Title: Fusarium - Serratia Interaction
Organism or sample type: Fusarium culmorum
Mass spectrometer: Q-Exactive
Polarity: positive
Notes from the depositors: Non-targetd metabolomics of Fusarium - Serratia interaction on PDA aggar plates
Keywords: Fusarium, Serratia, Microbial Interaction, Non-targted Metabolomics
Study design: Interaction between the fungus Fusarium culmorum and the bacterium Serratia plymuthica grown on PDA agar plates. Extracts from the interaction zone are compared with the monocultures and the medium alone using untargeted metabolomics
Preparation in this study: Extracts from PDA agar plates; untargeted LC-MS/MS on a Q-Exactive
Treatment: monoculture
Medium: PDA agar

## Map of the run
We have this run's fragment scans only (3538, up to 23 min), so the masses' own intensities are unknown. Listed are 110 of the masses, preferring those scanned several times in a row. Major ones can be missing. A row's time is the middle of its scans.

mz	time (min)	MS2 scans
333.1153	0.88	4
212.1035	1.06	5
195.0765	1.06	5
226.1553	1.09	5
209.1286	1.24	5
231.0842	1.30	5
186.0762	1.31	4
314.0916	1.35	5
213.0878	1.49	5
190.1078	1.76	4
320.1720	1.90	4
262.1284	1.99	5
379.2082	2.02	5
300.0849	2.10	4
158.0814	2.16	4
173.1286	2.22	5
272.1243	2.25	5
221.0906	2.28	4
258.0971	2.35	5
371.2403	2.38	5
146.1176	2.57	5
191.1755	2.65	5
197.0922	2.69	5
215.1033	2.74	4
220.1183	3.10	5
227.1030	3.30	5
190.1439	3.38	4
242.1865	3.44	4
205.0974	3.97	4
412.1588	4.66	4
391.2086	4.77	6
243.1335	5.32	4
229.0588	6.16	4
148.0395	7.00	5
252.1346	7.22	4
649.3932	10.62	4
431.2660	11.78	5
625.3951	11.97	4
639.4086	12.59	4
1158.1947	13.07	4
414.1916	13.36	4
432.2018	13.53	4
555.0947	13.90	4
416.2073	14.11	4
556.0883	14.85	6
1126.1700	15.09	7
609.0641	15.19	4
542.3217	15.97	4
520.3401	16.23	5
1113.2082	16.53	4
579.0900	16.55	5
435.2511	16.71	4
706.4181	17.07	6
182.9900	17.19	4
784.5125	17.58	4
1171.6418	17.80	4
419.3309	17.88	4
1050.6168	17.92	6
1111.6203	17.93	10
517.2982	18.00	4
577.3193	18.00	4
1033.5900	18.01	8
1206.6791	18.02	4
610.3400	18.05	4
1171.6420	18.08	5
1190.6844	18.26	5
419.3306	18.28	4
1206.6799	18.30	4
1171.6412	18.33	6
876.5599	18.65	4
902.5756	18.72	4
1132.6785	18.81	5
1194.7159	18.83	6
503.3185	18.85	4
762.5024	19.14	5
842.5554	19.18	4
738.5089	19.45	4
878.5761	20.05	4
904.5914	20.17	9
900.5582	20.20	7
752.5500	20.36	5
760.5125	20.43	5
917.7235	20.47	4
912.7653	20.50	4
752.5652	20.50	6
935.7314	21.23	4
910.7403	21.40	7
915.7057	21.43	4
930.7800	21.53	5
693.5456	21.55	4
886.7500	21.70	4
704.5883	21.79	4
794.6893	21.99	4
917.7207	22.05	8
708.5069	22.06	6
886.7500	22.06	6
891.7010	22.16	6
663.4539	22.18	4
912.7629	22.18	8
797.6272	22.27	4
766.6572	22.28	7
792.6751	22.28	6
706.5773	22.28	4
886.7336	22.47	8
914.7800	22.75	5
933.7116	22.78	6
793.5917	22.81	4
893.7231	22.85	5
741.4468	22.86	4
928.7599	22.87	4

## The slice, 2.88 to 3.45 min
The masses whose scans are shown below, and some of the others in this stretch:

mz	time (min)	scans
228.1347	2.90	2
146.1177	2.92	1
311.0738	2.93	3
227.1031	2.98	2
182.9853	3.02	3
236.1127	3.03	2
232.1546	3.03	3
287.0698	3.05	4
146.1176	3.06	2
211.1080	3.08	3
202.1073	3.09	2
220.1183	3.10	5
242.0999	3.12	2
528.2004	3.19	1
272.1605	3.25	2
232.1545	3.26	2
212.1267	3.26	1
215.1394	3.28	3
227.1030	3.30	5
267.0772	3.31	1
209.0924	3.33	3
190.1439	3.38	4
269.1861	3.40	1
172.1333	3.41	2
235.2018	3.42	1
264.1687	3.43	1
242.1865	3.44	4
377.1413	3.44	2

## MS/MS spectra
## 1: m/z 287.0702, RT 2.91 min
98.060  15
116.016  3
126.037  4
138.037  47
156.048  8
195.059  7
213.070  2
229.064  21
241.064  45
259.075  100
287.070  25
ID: C11H15N2O5S+; most likely C11H14N2O5S as [M+H]+. No structure assigned.
Annotated peaks:
  287.070 C11H15N2O5S+ precursor
  259.075 C10H15N2O4S+ (loss of CO)
  241.064 C10H13N2O3S+ (loss of CH2O2)
  229.064 C9H13N2O3S+ (loss of C2H2O2)
  195.059 C9H11N2OS+ (loss of C2H4O4)
  156.048 C7H10NOS+
  138.037 C7H8NS+
  98.060 C5H8NO+

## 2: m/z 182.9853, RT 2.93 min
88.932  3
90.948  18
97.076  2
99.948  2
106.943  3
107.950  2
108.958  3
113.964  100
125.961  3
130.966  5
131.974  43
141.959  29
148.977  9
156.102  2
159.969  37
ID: Likely inorganic or metal-containing ion.

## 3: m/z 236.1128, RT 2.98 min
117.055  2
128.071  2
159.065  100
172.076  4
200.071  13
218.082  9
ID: Likely triacetin, CC(=O)OCC(COC(C)=O)OC(C)=O or a close isomer (C9H14O6, [M+NH4]+).
Ranked candidates for C9H14O6 [M+NH4]+:
  triacetin, CC(=O)OCC(COC(C)=O)OC(C)=O, p=0.45
  not listed, p=0.55
Annotated peaks:
  159.065 C7H11O4+ (loss of C2H7NO2)

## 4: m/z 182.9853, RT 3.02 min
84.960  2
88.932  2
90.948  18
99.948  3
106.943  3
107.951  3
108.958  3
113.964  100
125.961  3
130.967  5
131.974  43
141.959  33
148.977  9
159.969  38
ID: Likely inorganic or metal-containing ion.

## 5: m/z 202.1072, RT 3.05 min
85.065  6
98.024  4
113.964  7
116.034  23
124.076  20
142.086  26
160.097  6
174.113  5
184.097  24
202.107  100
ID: The ion is C9H16NO4+.
Annotated peaks:
  202.107 C9H16NO4+ precursor
  184.097 C9H14NO3+ (loss of H2O)
  174.113 C8H16NO3+ (loss of CO)
  160.097 C7H14NO3+ (loss of C2H2O)
  142.086 C7H12NO2+ (loss of C2H4O2)
  124.076 C7H10NO+ (loss of C2H6O3)
  116.034 C4H6NO3+ (loss of C5H10O)
  98.024 C4H4NO2+
  85.065 C5H9O+

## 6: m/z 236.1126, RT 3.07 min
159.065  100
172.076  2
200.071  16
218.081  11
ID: Likely triacetin, CC(=O)OCC(COC(C)=O)OC(C)=O or a close isomer (C9H14O6, [M+NH4]+).
Ranked candidates for C9H14O6 [M+NH4]+:
  triacetin, CC(=O)OCC(COC(C)=O)OC(C)=O, p=0.45
  not listed, p=0.55
Annotated peaks:
  159.065 C7H11O4+ (loss of C2H7NO2)

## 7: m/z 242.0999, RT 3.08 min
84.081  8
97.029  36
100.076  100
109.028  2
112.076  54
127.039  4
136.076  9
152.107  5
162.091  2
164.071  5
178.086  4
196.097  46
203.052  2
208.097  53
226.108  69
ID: [M+Na]+ of C9H17NO5, probably pantothenic acid, CC(C)(CO)C(O)C(=O)NCCC(=O)O. This scan alone may not settle the call.
Ranked candidates for C9H17NO5 [M+Na]+:
  pantothenic acid, CC(C)(CO)C(O)C(=O)NCCC(=O)O, p=0.73
  not listed, p=0.27
Annotated peaks:
  164.071 C9H10NO2+
  136.076 C8H10NO+
  127.039 C6H7O3+
  112.076 C6H10NO+
  100.076 C5H10NO+
  97.029 C5H5O2+
  84.081 C5H10N+

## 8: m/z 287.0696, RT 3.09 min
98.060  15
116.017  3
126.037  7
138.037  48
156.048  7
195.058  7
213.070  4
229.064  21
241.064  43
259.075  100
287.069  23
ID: C11H15N2O5S+; most likely C11H14N2O5S as [M+H]+. No structure assigned.
Annotated peaks:
  287.069 C11H15N2O5S+ precursor
  259.075 C10H15N2O4S+ (loss of CO)
  241.064 C10H13N2O3S+ (loss of CH2O2)
  229.064 C9H13N2O3S+ (loss of C2H2O2)
  195.058 C9H11N2OS+ (loss of C2H4O4)
  156.048 C7H10NOS+
  138.037 C7H8NS+
  126.037 C6H8NS+
  98.060 C5H8NO+

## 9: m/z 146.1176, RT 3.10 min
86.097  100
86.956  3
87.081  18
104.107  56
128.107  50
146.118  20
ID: The ion is C7H16NO2+.
Annotated peaks:
  146.118 C7H16NO2+ precursor
  128.107 C7H14NO+ (loss of H2O)
  104.107 C5H14NO+ (loss of C2H2O)
  87.081 C5H11O+ (loss of C2H5NO)
  86.097 C5H12N+ (loss of C2H4O2)

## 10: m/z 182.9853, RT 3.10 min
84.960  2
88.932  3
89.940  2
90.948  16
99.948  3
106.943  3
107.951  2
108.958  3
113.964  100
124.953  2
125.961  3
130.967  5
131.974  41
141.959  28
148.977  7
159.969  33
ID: Likely inorganic or metal-containing ion.

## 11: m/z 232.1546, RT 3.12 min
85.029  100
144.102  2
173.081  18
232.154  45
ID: The ion is C11H22NO4+.
Annotated peaks:
  232.154 C11H22NO4+ precursor
  173.081 C8H13O4+ (loss of C3H9N)
  85.029 C4H5O2+

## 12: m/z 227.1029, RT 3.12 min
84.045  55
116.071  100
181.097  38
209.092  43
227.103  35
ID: C10H15N2O4+; most likely C10H14N2O4 as [M+H]+. No structure assigned.
Ranked candidates for C10H14N2O4 [M+H]+:
  PyroGlu-Pro, O=C1CCC(C(=O)N2CCCC2C(=O)O)N1, p=0.45
  CC1=NC(C(=O)N2CCCC2C(=O)O)CO1, p=0.05
  Cyclo(Pro-Glu), O=C(O)CCC1NC(=O)C2CCCN2C1=O, p=0.03
  not listed, p=0.47
Annotated peaks:
  227.103 C10H15N2O4+ precursor
  209.092 C10H13N2O3+ (loss of H2O)
  181.097 C9H13N2O2+ (loss of CH2O2)
  116.071 C5H10NO2+
  84.045 C4H6NO+

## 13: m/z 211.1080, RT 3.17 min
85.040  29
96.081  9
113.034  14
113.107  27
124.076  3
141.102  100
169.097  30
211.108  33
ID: The ion is C10H15N2O3+.
Ranked candidates for C10H14N2O3 [M+H]+:
  1-acetyl-3-(2-methylpropylidene)piperazine-2,5-dione, CC(=O)N1CC(=O)NC(=CC(C)C)C1=O, p=0.11
  not listed, p=0.89
Annotated peaks:
  211.108 C10H15N2O3+ precursor
  169.097 C8H13N2O2+ (loss of C2H2O)
  141.102 C7H13N2O+ (loss of C3H2O2)
  113.107 C6H13N2+ (loss of C4H2O3)
  113.034 C4H5N2O2+ (loss of C6H10O)
  96.081 C6H10N+
  85.040 C3H5N2O+

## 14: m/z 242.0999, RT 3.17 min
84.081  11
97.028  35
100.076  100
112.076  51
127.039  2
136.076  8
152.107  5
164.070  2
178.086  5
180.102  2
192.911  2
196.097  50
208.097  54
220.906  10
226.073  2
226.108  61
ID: [M+Na]+ of C9H17NO5, probably pantothenic acid, CC(C)(CO)C(O)C(=O)NCCC(=O)O. Another ion of the same compound would help confirm this.
Annotated peaks:
  136.076 C8H10NO+
  112.076 C6H10NO+
  100.076 C5H10NO+
  97.028 C5H5O2+
  84.081 C5H10N+

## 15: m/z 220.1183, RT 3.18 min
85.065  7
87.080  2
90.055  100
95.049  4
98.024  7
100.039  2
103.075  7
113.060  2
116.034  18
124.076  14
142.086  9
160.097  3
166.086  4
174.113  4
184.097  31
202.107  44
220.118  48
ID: Elutes with scan 7, and the two masses fit one molecule, C9H17NO5, as [M+Na]+ there and [M+H]+ here. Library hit: pantothenic acid; C9H17NO5; [M+H]+; CC(C)(CO)C(O)C(=O)NCCC(=O)O.
Annotated peaks:
  220.118 C9H18NO5+ precursor
  202.107 C9H16NO4+ (loss of H2O)
  184.097 C9H14NO3+ (loss of 2 H2O)
  174.113 C8H16NO3+ (loss of CH2O2)
  166.086 C9H12NO2+ (loss of 3 H2O)
  160.097 C7H14NO3+ from *CNC(=O)C(O)C(C)(C)CO
  142.086 C7H12NO2+ (loss of C2H6O3)
  124.076 C7H10NO+
  116.034 C4H6NO3+ from *C(=O)NCCC(=O)O
  113.060 C6H9O2+
  103.075 C5H11O2+ from *C(O)C(C)(C)CO
  100.039 C4H6NO2+
  98.024 C4H4NO2+
  95.049 C6H7O+
  90.055 C3H8NO2+
  87.080 C5H11O+
  85.065 C5H9O+

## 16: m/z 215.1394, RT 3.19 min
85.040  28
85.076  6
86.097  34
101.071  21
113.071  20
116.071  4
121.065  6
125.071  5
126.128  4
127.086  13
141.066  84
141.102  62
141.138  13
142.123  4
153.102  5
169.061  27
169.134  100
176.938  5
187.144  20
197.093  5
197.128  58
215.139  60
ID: C10H19N2O3+; most likely C10H18N2O3 as [M+H]+. No structure assigned.
Ranked candidates for C10H18N2O3 [M+H]+:
  CC(C)CC1NC(=O)C(C(C)O)NC1=O, p=0.17
  3-butan-2-yl-6-(1-hydroxyethyl)piperazine-2,5-dione, CCC(C)C1NC(=O)C(C(C)O)NC1=O (in silico), p=0.06
  not listed, p=0.77
Annotated peaks:
  215.139 C10H19N2O3+ precursor
  197.128 C10H17N2O2+ (loss of H2O)
  187.144 C9H19N2O2+ (loss of CO)
  169.134 C9H17N2O+ (loss of CH2O2)
  153.102 C8H13N2O+ (loss of C2H6O2)
  141.138 C8H17N2+ (loss of C2H2O3)
  141.102 C7H13N2O+ (loss of C3H6O2)
  141.066 C6H9N2O2+ (loss of C4H10O)
  127.086 C6H11N2O+ (loss of C4H8O2)
  126.128 C8H16N+ (loss of C2H3NO3)
  125.071 C6H9N2O+ (loss of C4H10O2)
  121.065 C8H9O+
  113.071 C5H9N2O+
  101.071 C4H9N2O+
  86.097 C5H12N+
  85.076 C4H9N2+
  85.040 C3H5N2O+

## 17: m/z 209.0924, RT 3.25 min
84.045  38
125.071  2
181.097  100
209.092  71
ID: Comes out with scan 12, and the two masses fit one molecule, C10H14N2O4, as [M+H]+ there and [M+H-H2O]+ here. That would make the ion C10H13N2O3+.
Annotated peaks:
  209.092 C10H13N2O3+ precursor
  181.097 C9H13N2O2+ (loss of CO)
  84.045 C4H6NO+

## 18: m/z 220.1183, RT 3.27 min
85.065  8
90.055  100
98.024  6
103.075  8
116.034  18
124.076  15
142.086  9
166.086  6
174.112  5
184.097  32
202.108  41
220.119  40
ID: Elutes with scan 7, and the two masses fit one molecule, C9H17NO5, as [M+Na]+ there and [M+H]+ here. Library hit: pantothenic acid; C9H17NO5; [M+H]+; CC(C)(CO)C(O)C(=O)NCCC(=O)O. Belongs to Organic oxygen compounds > Organooxygen compounds.
Annotated peaks:
  220.119 C9H18NO5+ precursor
  202.108 C9H16NO4+ (loss of H2O)
  184.097 C9H14NO3+ (loss of 2 H2O)
  174.112 C8H16NO3+ (loss of CH2O2)
  166.086 C9H12NO2+ (loss of 3 H2O)
  142.086 C7H12NO2+ (loss of C2H6O3)
  124.076 C7H10NO+
  116.034 C4H6NO3+ from *C(=O)NCCC(=O)O
  103.075 C5H11O2+ from *C(O)C(C)(C)CO
  98.024 C4H4NO2+
  90.055 C3H8NO2+
  85.065 C5H9O+

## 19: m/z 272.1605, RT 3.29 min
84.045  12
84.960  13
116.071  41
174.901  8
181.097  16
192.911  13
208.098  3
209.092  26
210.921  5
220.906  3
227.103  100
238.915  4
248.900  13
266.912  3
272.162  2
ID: Best ion formula, uncertain: C12H22N3O4+.
Annotated peaks:
  272.162 C12H22N3O4+ precursor
  227.103 C10H15N2O4+ (loss of C2H7N)
  209.092 C10H13N2O3+
  181.097 C9H13N2O2+ (loss of C3H9NO2)
  116.071 C5H10NO2+
  84.045 C4H6NO+

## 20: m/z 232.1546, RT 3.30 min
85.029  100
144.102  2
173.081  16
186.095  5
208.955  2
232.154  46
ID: [M+H]+ of CAR 4:0, C11H21NO4 (rule-based lipid annotation).
Annotated peaks:
  232.154 C11H22NO4+ precursor
  173.081 C8H13O4+ (loss of C3H9N)
  85.029 C4H5O2+

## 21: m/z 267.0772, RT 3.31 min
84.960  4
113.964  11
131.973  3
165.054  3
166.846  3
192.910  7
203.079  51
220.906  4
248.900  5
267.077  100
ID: Best ion formula, uncertain: C10H16N2NaO3S+.
Ranked candidates for C10H16N2O3S [M+Na]+:
  Cyclo(L-Pro-OMet), C[S+]([O-])CCC1NC(=O)C2CCCN2C1=O, p=0.43
  not listed, p=0.57
Annotated peaks:
  267.077 C10H16N2NaO3S+ precursor
  203.079 C9H12N2NaO2+ (loss of CH4OS)
  165.054 C9H9O3+
  131.973 CH3NNaO3S+
  113.964 C3NO2S+

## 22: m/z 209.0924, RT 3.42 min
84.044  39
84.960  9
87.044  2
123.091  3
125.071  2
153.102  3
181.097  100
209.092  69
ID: This mass peaks at the same time as that of scan 12, and the two masses fit one molecule, C10H14N2O4, as [M+H]+ there and [M+H-H2O]+ here. That would make the ion C10H13N2O3+.
Annotated peaks:
  209.092 C10H13N2O3+ precursor
  181.097 C9H13N2O2+ (loss of CO)
  84.044 C4H6NO+

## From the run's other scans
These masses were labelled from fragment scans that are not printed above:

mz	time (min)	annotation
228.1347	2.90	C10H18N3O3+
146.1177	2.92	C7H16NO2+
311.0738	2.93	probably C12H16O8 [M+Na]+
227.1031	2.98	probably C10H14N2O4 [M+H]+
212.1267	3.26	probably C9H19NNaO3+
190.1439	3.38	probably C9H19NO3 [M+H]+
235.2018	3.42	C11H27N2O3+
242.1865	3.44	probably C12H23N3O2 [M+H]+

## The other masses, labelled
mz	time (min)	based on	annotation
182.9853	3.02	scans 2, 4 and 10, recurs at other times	probably an inorganic or metal-containing ion (perhaps background, or a peak's tail)
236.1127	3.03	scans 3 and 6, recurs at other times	likely triacetin or an isomer, C9H14O6 [M+NH4]+ (perhaps background, or a peak's tail)
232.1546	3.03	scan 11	C11H22NO4+
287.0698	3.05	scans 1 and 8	probably C11H14N2O5S [M+H]+
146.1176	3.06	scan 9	C7H16NO2+
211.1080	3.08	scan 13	C10H15N2O3+
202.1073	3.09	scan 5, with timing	probably [M+H-H2O]+ of the molecule that gives 220.1183 (putatively pantothenic acid)
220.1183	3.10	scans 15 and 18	putatively pantothenic acid, C9H17NO5 [M+H]+
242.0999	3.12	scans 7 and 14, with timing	probably [M+Na]+ of the molecule that gives 220.1183 (putatively pantothenic acid)
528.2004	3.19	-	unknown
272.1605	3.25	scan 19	tentatively C12H22N3O4+
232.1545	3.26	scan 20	CAR 4:0, C11H21NO4 [M+H]+
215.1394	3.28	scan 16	probably C10H18N2O3 [M+H]+
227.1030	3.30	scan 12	probably C10H14N2O4 [M+H]+
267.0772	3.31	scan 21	tentatively C10H16N2NaO3S+
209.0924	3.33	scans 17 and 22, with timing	probably [M+H-H2O]+ of the molecule that gives 227.1030 (C10H14N2O4)
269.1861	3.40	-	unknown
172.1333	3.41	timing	probably [M+H-H2O]+ of the molecule that gives 190.1439 (C9H19NO3)
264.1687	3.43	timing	probably [M+Na]+ of the molecule that gives 242.1865 (C12H23N3O2)
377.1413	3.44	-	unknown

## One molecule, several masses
- At 3.10 min, 3 masses probably come from one molecule, putatively pantothenic acid (C9H17NO5): 220.1183 [M+H]+, 242.0999 [M+Na]+ and 202.1073 [M+H-H2O]+.
- At 3.30 min, 2 masses probably come from one molecule, C10H14N2O4: 227.1030 [M+H]+ and 209.0924 [M+H-H2O]+.
- At 3.38 min, 2 masses probably come from one molecule, C9H19NO3: 190.1439 [M+H]+ and 172.1333 [M+H-H2O]+.
- At 3.44 min, 2 masses probably come from one molecule, C12H23N3O2: 242.1865 [M+H]+ and 264.1687 [M+Na]+.